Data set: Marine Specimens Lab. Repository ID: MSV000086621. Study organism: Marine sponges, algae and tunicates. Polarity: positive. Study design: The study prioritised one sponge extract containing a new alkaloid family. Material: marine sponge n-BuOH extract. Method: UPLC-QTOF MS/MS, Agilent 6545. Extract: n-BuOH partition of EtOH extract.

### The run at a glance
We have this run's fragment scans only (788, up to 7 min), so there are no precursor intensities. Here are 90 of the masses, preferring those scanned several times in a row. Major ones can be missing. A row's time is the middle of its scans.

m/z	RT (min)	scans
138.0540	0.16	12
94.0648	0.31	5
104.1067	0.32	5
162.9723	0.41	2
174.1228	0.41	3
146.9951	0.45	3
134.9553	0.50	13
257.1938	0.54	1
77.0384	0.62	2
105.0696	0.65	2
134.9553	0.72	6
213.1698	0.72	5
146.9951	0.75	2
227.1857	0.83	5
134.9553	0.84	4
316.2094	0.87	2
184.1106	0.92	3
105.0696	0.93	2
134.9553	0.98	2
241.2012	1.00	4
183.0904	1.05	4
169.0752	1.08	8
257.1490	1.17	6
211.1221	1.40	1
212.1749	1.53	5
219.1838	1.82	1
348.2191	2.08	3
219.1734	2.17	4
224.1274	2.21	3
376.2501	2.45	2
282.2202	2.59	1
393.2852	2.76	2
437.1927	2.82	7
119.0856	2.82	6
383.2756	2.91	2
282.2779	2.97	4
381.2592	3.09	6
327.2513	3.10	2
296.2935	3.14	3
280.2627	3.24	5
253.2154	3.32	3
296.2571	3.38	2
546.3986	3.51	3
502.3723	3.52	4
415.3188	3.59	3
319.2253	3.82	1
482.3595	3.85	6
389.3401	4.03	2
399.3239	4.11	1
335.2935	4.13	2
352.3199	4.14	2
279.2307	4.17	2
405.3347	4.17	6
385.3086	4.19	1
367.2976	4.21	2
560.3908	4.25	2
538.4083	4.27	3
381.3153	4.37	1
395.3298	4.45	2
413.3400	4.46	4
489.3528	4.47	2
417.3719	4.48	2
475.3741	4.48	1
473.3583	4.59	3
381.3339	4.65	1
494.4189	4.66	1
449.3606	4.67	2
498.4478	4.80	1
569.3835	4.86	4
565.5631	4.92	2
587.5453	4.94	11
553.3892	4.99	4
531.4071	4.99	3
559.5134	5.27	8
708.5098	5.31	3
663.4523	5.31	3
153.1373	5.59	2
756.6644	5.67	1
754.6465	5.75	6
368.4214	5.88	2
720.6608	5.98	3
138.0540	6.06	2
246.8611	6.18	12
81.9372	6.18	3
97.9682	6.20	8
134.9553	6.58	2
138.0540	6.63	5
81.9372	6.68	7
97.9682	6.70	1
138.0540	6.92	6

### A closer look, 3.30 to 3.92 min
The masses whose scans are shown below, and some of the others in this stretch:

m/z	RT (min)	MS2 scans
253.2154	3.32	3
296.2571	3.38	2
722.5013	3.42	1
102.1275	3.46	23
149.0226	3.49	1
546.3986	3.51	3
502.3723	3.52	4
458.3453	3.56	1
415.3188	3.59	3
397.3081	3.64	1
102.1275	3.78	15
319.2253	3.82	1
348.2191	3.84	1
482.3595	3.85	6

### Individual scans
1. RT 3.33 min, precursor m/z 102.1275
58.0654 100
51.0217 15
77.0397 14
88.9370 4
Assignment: Ion C6H16N+, likely [M+H]+ of C6H15N; structure open. (p = 0.97). Likely class: Organonitrogen compounds.
Chance of each structure for C6H15N [M+H]+: Triethylamine, CCN(CC)CC, p=38% | Dipropylamine, CCCNCCC, p=9% | 1,3-Dimethylbutylamine, CC(C)CC(C)N, p=9% | N,N-dimethylbutylamine, CCCCN(C)C, p=6% | hexylamine, CCCCCCN, p=5% | other, p=33%
Peak assignments: m/z 58.0654 C3H8N+ (C3H8 lost)

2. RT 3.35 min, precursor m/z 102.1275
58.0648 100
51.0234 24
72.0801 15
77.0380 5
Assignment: Ion C6H16N+, likely [M+H]+ of C6H15N; structure open. (p = 0.98). Likely class: Organonitrogen compounds.
Chance of each structure for C6H15N [M+H]+: Triethylamine, CCN(CC)CC, p=38% | Dipropylamine, CCCNCCC, p=8% | hexylamine, CCCCCCN, p=6% | other, p=48%
Peak assignments: m/z 58.0648 C3H8N+ (C3H8 lost) | m/z 72.0801 C4H10N+ (C2H6 lost)

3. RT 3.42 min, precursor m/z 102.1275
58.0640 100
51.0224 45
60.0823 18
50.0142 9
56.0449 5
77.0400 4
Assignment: Ion C6H16N+, likely [M+H]+ of C6H15N; structure open. (p = 0.90). Likely class: Organonitrogen compounds.
Chance of each structure: Triethylamine, CCN(CC)CC as [M+H]+, p=40% | trimethyl(propyl)azanium, CCC[N+](C)(C)C as [M]+, p=22% | N,N-dimethylbutylamine, CCCCN(C)C as [M+H]+, p=5% | diethyl(dimethyl)azanium, CC[N+](C)(C)CC as [M]+, p=4% | other, p=29%
Peak assignments: m/z 58.0640 C3H8N+ (C3H8 lost)

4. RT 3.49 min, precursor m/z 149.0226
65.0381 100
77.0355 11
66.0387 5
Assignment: Composition C8H5O3+; not identified further. (p = 0.98).
Peak assignments: m/z 65.0381 C5H5+ (C3O3 lost)

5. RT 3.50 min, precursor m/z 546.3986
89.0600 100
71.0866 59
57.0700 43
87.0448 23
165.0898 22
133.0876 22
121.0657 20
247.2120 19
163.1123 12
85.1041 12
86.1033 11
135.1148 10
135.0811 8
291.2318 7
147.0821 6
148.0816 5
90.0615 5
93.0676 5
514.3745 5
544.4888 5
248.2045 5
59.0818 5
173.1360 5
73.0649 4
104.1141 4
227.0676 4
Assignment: Composition C29H56NO8+; not identified further. (p = 1.00). Likely class: Phenol ethers.
Peak assignments: m/z 57.0700 C4H9+ | m/z 71.0866 C5H11+ | m/z 73.0649 C4H9O+ | m/z 87.0448 C4H7O2+ | m/z 121.0657 C8H9O+ | m/z 135.0811 C9H11O+ | m/z 163.1123 C11H15O+ | m/z 165.0898 C10H13O2+ | m/z 291.2318 C19H31O2+ | m/z 514.3745 C28H52NO7+ (CH4O lost)

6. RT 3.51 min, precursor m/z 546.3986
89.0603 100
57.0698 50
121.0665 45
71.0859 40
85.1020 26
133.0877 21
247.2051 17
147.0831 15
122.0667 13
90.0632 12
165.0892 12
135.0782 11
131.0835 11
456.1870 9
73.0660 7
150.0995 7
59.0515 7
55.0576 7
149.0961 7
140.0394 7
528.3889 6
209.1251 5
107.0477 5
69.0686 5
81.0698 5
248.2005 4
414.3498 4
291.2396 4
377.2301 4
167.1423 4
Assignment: Composition C29H56NO8+; not identified further. (p = 0.99).
Peak assignments: m/z 57.0698 C4H9+ | m/z 69.0686 C5H9+ | m/z 71.0859 C5H11+ | m/z 73.0660 C4H9O+ | m/z 81.0698 C6H9+ | m/z 85.1020 C6H13+ | m/z 107.0477 C7H7O+ | m/z 149.0961 C10H13O+ | m/z 167.1423 C11H19O+ | m/z 247.2051 C17H27O+ | m/z 248.2005 C16H26NO+ | m/z 528.3889 C29H54NO7+ (H2O lost)

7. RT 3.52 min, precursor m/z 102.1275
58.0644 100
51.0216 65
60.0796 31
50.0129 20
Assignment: Ion C6H16N+, likely [M+H]+ of C6H15N; structure open. (p = 0.94). Likely class: Organonitrogen compounds.
Chance of each structure for C6H15N [M+H]+: methanidyl(pentan-2-yl)azanium, [CH2-][NH2+]C(C)CCC, p=28% | 1,3-Dimethylbutylamine, CC(C)CC(C)N, p=11% | 4-methylpentan-1-amine, CC(C)CCCN, p=10% | N,N-dimethylbutylamine, CCCCN(C)C, p=9% | hexylamine, CCCCCCN, p=5% | other, p=37%
Peak assignments: m/z 58.0644 C3H8N+ (C3H8 lost) | m/z 60.0796 C3H10N+ (C3H6 lost)

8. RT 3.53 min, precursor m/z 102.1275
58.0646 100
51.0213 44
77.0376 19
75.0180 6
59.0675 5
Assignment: Ion C6H16N+, likely [M+H]+ of C6H15N; structure open. (p = 0.95). Likely class: Organonitrogen compounds.
Chance of each structure for C6H15N [M+H]+: Triethylamine, CCN(CC)CC, p=38% | Dipropylamine, CCCNCCC, p=9% | 1,3-Dimethylbutylamine, CC(C)CC(C)N, p=9% | N,N-dimethylbutylamine, CCCCN(C)C, p=8% | hexylamine, CCCCCCN, p=7% | other, p=29%
Peak assignments: m/z 58.0646 C3H8N+ (C3H8 lost)

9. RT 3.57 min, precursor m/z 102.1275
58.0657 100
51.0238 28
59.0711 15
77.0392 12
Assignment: Ion C6H16N+, likely [M+H]+ of C6H15N; structure open. (p = 0.96). Likely class: Organonitrogen compounds.
Chance of each structure for C6H15N [M+H]+: Triethylamine, CCN(CC)CC, p=35% | Dipropylamine, CCCNCCC, p=11% | 1,3-Dimethylbutylamine, CC(C)CC(C)N, p=8% | N,N-dimethylbutylamine, CCCCN(C)C, p=8% | other, p=38%
Peak assignments: m/z 58.0657 C3H8N+ (C3H8 lost)

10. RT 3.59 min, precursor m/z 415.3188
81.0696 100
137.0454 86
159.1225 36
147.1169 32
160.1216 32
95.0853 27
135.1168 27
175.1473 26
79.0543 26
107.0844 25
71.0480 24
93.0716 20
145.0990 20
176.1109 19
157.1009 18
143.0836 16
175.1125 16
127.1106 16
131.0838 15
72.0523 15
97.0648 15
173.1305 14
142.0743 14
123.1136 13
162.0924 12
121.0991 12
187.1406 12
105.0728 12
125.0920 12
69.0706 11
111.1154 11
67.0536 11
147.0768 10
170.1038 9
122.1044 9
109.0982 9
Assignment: Ion formula probably C27H43O3+. (p = 0.87). Likely class: Steroids and steroid derivatives.
Peak assignments: m/z 67.0536 C5H7+ | m/z 69.0706 C5H9+ | m/z 71.0480 C4H7O+ | m/z 79.0543 C6H7+ | m/z 81.0696 C6H9+ | m/z 95.0853 C7H11+ | m/z 97.0648 C6H9O+ | m/z 107.0844 C8H11+ | m/z 111.1154 C8H15+ | m/z 127.1106 C8H15O+ | m/z 135.1168 C10H15+ | m/z 147.1169 C11H15+ | m/z 157.1009 C12H13+ | m/z 175.1125 C12H15O+ | m/z 175.1473 C13H19+

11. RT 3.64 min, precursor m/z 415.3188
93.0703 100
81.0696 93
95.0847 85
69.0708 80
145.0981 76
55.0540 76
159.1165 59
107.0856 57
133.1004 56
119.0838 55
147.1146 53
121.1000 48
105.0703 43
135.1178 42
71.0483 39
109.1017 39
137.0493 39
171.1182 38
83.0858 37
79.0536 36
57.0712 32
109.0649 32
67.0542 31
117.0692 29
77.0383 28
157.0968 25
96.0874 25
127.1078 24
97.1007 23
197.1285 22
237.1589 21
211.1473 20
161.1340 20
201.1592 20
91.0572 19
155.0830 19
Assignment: Composition C27H43O3+; not identified further. (p = 0.99).
Peak assignments: m/z 55.0540 C4H7+ | m/z 57.0712 C4H9+ | m/z 67.0542 C5H7+ | m/z 69.0708 C5H9+ | m/z 71.0483 C4H7O+ | m/z 77.0383 C6H5+ | m/z 79.0536 C6H7+ | m/z 81.0696 C6H9+ | m/z 83.0858 C6H11+ | m/z 93.0703 C7H9+ | m/z 95.0847 C7H11+ | m/z 97.1007 C7H13+ | m/z 105.0703 C8H9+ | m/z 107.0856 C8H11+ | m/z 109.0649 C7H9O+ | m/z 109.1017 C8H13+ | m/z 117.0692 C9H9+ | m/z 121.1000 C9H13+ | m/z 133.1004 C10H13+ | m/z 135.1178 C10H15+ | m/z 159.1165 C12H15+ | m/z 171.1182 C13H15+ | m/z 211.1473 C16H19+

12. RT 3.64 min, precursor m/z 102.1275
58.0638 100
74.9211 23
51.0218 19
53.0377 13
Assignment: Ion C6H16N+, likely [M+H]+ of C6H15N; structure open. (p = 0.96). Likely class: Organonitrogen compounds.
Chance of each structure for C6H15N [M+H]+: Triethylamine, CCN(CC)CC, p=38% | 1,3-Dimethylbutylamine, CC(C)CC(C)N, p=10% | Dipropylamine, CCCNCCC, p=10% | N,N-dimethylbutylamine, CCCCN(C)C, p=7% | other, p=35%
Peak assignments: m/z 58.0638 C3H8N+ (C3H8 lost)

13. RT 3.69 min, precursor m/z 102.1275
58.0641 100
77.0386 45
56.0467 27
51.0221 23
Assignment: Ion C6H16N+, likely [M+H]+ of C6H15N; structure open. (p = 0.95).
Peak assignments: m/z 58.0641 C3H8N+ (C3H8 lost)

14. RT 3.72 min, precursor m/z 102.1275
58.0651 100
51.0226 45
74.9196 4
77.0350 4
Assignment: Ion C6H16N+, likely [M+H]+ of C6H15N; structure open. (p = 0.92). Likely class: Organonitrogen compounds.
Chance of each structure: Triethylamine, CCN(CC)CC as [M+H]+, p=40% | trimethyl(propyl)azanium, CCC[N+](C)(C)C as [M]+, p=22% | N,N-dimethylbutylamine, CCCCN(C)C as [M+H]+, p=5% | diethyl(dimethyl)azanium, CC[N+](C)(C)CC as [M]+, p=4% | other, p=29%
Peak assignments: m/z 58.0651 C3H8N+ (C3H8 lost)

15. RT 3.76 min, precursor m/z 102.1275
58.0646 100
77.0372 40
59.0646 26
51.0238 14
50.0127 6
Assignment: Ion C6H16N+, likely [M+H]+ of C6H15N; structure open. (p = 0.94). Likely class: Organonitrogen compounds.
Peak assignments: m/z 58.0646 C3H8N+ (C3H8 lost)

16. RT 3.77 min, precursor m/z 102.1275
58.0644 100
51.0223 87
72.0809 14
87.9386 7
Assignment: Ion C6H16N+, likely [M+H]+ of C6H15N; structure open. (p = 0.97). Likely class: Organonitrogen compounds.
Chance of each structure for C6H15N [M+H]+: Triethylamine, CCN(CC)CC, p=38% | N,N-dimethylbutylamine, CCCCN(C)C, p=11% | hexylamine, CCCCCCN, p=8% | other, p=43%
Peak assignments: m/z 58.0644 C3H8N+ (C3H8 lost) | m/z 72.0809 C4H10N+ (C2H6 lost)

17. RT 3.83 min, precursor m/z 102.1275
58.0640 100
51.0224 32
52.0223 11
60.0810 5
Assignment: Ion C6H16N+, likely [M+H]+ of C6H15N; structure open. (p = 0.98).
Peak assignments: m/z 58.0640 C3H8N+ (C3H8 lost) | m/z 60.0810 C3H10N+ (C3H6 lost)

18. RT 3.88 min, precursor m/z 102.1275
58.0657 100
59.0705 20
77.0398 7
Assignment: Ion C6H16N+, likely [M+H]+ of C6H15N; structure open. (p = 0.97). Likely class: Organonitrogen compounds.
Chance of each structure for C6H15N [M+H]+: Triethylamine, CCN(CC)CC, p=35% | Dipropylamine, CCCNCCC, p=6% | 1,3-Dimethylbutylamine, CC(C)CC(C)N, p=6% | hexylamine, CCCCCCN, p=6% | other, p=47%
Peak assignments: m/z 58.0657 C3H8N+ (C3H8 lost)

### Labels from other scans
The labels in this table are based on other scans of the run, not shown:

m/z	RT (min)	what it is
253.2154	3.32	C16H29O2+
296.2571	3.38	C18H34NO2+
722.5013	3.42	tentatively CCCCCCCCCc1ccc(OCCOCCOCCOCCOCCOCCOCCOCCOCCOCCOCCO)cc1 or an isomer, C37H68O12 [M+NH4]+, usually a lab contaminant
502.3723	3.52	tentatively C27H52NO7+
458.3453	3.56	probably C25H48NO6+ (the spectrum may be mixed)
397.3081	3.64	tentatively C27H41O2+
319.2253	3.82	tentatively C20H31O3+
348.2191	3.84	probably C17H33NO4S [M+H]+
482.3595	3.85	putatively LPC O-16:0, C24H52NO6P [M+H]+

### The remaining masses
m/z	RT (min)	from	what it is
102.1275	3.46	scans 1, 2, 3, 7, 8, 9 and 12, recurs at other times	probably C6H15N [M+H]+ (perhaps background, or a peak's tail)
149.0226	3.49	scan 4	C8H5O3+
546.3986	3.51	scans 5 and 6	C29H56NO8+
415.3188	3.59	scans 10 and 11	tentatively C27H43O3+
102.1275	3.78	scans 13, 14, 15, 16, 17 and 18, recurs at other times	probably C6H15N [M+H]+ (perhaps background, or a peak's tail)